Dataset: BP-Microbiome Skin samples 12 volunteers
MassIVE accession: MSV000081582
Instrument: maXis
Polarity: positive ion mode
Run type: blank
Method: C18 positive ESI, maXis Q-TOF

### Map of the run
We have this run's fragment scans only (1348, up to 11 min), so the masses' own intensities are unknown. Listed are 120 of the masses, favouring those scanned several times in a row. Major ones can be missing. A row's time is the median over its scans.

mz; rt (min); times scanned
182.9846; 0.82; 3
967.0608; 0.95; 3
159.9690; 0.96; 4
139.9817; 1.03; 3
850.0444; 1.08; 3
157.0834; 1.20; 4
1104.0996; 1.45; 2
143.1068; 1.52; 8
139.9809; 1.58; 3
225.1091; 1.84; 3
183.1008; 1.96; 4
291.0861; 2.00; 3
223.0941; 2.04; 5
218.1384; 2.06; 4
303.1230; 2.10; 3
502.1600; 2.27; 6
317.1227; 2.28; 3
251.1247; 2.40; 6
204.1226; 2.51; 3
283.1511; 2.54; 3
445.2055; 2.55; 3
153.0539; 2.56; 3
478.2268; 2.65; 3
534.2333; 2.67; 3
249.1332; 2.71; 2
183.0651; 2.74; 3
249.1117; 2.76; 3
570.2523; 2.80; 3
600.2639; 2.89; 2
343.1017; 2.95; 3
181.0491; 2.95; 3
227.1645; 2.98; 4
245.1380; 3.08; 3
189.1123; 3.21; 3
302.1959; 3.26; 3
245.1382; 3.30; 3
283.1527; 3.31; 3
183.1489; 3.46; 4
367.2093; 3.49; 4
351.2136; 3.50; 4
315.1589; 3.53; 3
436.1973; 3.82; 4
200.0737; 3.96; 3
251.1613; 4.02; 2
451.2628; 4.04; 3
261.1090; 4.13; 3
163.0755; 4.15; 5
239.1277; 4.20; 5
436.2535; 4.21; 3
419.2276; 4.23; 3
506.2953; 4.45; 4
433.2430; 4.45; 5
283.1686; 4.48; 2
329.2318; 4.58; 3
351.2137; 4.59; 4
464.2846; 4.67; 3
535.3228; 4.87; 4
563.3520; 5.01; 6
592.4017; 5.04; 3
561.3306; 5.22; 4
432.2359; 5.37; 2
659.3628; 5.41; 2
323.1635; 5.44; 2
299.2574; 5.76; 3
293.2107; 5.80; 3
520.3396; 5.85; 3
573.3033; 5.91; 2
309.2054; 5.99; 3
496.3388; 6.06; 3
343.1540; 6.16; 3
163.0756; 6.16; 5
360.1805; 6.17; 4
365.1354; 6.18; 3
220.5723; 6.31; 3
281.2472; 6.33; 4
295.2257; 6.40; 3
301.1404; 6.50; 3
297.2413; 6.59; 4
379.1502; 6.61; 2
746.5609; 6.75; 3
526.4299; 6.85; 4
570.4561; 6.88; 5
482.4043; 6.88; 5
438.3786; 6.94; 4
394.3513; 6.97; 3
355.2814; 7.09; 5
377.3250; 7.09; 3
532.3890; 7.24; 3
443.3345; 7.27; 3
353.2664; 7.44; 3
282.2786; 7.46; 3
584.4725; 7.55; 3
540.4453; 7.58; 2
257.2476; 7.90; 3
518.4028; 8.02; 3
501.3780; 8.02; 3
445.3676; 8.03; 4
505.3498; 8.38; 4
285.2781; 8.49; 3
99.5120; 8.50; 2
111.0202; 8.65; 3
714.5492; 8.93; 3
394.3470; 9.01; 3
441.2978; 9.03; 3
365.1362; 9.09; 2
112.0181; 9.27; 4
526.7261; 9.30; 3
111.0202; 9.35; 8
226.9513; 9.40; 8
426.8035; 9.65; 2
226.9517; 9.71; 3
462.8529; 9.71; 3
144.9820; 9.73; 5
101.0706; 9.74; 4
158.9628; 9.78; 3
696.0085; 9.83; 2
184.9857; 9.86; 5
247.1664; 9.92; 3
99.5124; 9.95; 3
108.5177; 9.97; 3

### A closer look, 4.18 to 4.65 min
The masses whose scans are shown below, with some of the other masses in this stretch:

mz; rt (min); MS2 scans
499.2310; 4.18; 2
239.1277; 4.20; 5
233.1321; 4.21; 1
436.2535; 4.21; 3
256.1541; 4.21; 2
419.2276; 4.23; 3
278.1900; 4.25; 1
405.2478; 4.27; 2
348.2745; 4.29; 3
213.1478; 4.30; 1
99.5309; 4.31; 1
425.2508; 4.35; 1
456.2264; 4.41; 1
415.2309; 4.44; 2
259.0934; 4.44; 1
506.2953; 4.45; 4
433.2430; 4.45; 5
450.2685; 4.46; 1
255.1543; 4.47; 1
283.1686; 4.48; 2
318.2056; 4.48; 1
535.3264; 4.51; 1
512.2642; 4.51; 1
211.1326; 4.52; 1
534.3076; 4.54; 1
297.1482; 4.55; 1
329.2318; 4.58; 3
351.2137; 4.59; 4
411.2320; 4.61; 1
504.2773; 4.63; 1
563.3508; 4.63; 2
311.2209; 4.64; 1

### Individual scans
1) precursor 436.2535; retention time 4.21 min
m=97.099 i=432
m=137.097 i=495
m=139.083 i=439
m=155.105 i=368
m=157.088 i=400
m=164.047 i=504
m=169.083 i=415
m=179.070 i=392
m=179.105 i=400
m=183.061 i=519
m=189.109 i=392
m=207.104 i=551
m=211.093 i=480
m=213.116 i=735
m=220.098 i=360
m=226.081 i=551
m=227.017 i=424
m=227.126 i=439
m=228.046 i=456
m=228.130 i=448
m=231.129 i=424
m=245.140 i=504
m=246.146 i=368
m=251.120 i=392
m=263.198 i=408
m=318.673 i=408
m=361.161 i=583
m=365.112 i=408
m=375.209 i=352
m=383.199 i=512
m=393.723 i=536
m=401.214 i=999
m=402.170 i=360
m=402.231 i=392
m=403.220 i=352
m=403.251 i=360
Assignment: Mass differences fit H2O + NH3 to 401.214. Composition C20H38NO9+; not identified further. This scan alone may not settle the call.

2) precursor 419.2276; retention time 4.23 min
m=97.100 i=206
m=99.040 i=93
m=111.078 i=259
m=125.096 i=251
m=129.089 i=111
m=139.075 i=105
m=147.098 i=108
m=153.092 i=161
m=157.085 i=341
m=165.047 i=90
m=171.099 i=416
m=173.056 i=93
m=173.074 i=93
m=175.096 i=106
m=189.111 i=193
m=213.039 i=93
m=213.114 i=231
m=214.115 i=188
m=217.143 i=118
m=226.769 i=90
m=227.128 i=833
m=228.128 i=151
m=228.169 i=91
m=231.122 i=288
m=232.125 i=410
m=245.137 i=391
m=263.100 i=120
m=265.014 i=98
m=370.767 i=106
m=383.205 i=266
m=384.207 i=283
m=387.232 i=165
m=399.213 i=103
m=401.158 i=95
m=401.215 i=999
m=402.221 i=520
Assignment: Mass differences fit H2O to 401.215, 2 H2O to 383.205. Tentative composition C20H35O9+.

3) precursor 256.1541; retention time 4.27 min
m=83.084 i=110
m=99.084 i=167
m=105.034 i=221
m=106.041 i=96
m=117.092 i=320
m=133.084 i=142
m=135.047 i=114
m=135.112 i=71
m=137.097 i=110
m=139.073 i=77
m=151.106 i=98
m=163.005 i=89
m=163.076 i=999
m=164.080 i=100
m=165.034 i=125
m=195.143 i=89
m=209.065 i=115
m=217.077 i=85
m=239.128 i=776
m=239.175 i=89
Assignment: Mass differences fit NH3 to 239.128. Tentative composition C13H22NO4+. This scan alone may not settle the call.

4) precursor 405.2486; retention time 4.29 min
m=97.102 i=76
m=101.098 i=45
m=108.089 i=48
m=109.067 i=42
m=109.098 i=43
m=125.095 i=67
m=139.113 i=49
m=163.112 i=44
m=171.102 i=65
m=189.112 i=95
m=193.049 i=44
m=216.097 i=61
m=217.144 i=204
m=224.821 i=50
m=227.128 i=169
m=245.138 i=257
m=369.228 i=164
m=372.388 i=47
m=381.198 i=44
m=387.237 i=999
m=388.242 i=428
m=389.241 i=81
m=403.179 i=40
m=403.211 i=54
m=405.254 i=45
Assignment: Mass differences fit H2O to 387.237, 2 H2O to 369.228. Tentative composition C20H37O8+.

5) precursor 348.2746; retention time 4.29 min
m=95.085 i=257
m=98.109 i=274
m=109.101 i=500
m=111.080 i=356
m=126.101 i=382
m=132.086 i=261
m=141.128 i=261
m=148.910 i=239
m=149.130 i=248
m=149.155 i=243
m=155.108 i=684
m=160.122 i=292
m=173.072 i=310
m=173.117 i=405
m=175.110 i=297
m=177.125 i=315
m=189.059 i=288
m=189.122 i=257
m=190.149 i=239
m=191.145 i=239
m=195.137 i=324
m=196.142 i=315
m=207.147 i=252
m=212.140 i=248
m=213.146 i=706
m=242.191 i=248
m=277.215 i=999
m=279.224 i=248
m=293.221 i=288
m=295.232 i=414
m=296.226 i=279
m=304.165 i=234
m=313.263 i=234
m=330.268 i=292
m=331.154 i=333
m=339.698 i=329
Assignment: Tentative composition C18H38NO5+. Some main peaks are unassigned, so the spectrum may be mixed.

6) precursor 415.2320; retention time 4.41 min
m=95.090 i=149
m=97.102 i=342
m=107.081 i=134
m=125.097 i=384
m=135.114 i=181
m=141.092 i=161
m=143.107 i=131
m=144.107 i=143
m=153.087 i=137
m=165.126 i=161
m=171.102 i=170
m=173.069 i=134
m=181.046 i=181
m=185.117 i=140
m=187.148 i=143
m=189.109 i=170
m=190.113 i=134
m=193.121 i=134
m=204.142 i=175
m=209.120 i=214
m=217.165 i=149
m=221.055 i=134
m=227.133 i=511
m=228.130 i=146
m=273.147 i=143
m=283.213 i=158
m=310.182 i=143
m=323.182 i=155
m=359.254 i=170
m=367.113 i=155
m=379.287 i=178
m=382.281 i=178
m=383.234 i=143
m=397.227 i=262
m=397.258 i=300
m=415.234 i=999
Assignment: Tentative composition C21H35O8+. Another ion of the same compound would help confirm this. Some main peaks are unassigned, so the spectrum may be mixed.

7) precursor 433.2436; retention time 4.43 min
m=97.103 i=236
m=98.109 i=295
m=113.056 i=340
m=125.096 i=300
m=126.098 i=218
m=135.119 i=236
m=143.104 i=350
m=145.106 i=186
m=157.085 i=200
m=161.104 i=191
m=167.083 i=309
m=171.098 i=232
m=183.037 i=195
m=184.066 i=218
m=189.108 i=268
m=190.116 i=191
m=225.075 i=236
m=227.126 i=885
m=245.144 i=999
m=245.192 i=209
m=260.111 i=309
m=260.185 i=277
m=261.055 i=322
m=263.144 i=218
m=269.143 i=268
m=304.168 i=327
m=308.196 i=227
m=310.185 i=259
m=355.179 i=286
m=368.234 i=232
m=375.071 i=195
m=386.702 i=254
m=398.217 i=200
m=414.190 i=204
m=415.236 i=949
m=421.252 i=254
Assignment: Composition C21H37O9+; not identified further. This scan alone may not settle the call. Some main peaks are unassigned, so the spectrum may be mixed.

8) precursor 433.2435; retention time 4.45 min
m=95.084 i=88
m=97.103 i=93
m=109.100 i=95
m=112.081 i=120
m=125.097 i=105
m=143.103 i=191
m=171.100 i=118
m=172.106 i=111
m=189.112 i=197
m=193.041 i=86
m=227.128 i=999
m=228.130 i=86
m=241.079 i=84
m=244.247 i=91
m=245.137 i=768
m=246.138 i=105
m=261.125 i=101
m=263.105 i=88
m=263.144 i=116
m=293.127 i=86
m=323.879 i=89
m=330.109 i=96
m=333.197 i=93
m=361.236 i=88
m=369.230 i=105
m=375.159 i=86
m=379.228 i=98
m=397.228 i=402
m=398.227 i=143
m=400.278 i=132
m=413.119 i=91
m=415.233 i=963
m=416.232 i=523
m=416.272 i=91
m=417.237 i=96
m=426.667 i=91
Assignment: Mass differences fit H2O to 415.233. Tentative composition C21H37O9+.

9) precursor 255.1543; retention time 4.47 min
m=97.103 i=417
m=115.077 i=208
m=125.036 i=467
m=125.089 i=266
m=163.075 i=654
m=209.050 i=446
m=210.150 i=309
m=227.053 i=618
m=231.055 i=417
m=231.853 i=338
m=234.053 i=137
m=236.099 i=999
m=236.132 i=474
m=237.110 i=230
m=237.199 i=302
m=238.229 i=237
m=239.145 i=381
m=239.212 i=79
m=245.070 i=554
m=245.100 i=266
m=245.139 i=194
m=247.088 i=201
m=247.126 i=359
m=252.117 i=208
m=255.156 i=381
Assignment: Tentative composition C12H24NaO4+. This scan alone may not settle the call. Some main peaks are unassigned, so the spectrum may be mixed.

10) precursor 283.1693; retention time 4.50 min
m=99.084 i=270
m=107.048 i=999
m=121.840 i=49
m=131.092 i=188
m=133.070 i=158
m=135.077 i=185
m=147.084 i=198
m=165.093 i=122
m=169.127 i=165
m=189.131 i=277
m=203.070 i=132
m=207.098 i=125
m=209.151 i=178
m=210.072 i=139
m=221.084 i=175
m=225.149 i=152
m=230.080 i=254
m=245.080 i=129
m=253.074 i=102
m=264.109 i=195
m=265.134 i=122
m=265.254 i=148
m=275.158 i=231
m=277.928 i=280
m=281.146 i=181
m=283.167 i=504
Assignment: Tentative composition C19H23O2+. Some main peaks are unassigned, so the spectrum may be mixed.

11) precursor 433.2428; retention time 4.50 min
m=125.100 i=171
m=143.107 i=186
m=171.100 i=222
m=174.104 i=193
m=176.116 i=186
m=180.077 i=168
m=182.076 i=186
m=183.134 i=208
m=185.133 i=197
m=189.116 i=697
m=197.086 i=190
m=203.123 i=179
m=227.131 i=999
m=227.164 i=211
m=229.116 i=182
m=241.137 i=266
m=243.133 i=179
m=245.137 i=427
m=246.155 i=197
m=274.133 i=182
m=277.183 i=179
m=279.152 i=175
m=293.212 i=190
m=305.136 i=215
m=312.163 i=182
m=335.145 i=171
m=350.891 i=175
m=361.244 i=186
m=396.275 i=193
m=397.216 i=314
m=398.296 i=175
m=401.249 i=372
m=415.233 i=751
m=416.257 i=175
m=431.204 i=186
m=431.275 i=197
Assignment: Mass differences fit H2O to 415.233. Composition C21H37O9+; not identified further. This scan alone may not settle the call. Some main peaks are unassigned, so the spectrum may be mixed.

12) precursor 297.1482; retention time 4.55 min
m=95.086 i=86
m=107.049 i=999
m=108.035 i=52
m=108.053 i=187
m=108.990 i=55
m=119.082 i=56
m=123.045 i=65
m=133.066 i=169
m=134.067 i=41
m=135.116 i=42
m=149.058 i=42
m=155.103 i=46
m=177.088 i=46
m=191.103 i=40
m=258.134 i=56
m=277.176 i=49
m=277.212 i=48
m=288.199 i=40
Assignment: Likely formula C19H20O3 ([M+H]+, ion C19H21O3+). This scan alone may not settle the call.

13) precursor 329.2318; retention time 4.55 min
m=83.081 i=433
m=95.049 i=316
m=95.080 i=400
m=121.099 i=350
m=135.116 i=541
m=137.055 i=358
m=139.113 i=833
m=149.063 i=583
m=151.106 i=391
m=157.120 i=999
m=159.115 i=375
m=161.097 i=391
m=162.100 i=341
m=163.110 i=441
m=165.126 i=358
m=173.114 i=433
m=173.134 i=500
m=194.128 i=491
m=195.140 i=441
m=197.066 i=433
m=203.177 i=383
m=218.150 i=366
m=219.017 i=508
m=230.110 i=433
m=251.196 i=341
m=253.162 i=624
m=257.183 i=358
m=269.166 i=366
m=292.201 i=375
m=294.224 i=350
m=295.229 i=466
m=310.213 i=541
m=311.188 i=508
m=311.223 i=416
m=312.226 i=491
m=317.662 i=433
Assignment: Tentative composition C18H33O5+. Some main peaks are unassigned, so the spectrum may be mixed.

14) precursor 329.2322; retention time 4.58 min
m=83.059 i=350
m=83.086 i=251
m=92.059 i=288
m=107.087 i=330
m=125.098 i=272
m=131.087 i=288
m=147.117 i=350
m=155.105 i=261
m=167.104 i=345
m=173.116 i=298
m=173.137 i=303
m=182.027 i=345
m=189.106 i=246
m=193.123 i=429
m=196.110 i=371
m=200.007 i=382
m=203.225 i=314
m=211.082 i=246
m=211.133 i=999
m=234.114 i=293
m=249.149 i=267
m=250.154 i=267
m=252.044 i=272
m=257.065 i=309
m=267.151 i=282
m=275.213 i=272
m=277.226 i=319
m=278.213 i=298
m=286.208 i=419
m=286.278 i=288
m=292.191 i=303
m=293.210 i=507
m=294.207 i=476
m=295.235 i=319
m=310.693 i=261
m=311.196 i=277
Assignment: Mass differences fit 2 H2O to 293.210. Tentative composition C18H33O5+. Some main peaks are unassigned, so the spectrum may be mixed.

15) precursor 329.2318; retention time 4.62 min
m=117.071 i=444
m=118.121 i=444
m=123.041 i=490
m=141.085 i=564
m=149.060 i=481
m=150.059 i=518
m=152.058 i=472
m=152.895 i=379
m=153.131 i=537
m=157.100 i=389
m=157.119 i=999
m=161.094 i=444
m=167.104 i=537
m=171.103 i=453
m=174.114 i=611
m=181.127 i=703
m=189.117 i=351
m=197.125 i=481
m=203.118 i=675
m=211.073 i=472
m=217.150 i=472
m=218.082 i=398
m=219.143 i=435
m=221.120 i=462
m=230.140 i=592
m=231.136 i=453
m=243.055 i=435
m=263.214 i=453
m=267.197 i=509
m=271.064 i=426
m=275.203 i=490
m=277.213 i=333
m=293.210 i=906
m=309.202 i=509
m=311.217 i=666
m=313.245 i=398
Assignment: Mass differences fit 2 H2O to 293.210. Tentative composition C18H33O5+. This scan alone may not settle the call. Some main peaks are unassigned, so the spectrum may be mixed.

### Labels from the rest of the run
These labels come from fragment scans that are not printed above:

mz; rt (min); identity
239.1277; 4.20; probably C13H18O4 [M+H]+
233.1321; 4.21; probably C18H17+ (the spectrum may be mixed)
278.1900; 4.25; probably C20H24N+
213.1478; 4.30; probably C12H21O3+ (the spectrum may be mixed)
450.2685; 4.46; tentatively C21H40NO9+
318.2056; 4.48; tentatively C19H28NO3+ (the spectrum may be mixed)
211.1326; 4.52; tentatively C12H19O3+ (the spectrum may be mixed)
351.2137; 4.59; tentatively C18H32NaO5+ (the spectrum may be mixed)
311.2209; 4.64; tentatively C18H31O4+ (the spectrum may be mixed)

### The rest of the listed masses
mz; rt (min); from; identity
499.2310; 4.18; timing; probably [2M+Na]+ of the molecule that gives 239.1277 (C13H18O4)
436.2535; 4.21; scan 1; probably C20H38NO9+
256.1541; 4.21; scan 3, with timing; probably [M+NH4]+ of the molecule that gives 239.1277 (C13H18O4)
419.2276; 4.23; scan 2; tentatively C20H35O9+
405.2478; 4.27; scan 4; tentatively C20H37O8+
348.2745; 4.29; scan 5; tentatively C18H38NO5+ (the spectrum may be mixed)
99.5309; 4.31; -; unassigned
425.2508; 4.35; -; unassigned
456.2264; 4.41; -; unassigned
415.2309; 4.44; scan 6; tentatively C21H35O8+ (the spectrum may be mixed)
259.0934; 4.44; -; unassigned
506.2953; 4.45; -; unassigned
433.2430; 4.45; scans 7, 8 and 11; probably C21H37O9+ (the spectrum may be mixed)
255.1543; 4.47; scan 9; tentatively C12H24NaO4+ (the spectrum may be mixed)
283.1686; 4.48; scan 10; tentatively C19H23O2+ (the spectrum may be mixed)
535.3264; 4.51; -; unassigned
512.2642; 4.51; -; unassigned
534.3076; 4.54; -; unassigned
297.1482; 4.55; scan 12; probably C19H20O3 [M+H]+
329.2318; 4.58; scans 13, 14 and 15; tentatively C18H33O5+ (the spectrum may be mixed)
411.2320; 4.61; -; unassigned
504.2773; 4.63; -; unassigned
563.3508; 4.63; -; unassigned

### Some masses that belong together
- At 4.20 min, 3 masses probably come from one molecule, C13H18O4: 239.1277 [M+H]+, 256.1541 [M+NH4]+ and 499.2310 [2M+Na]+.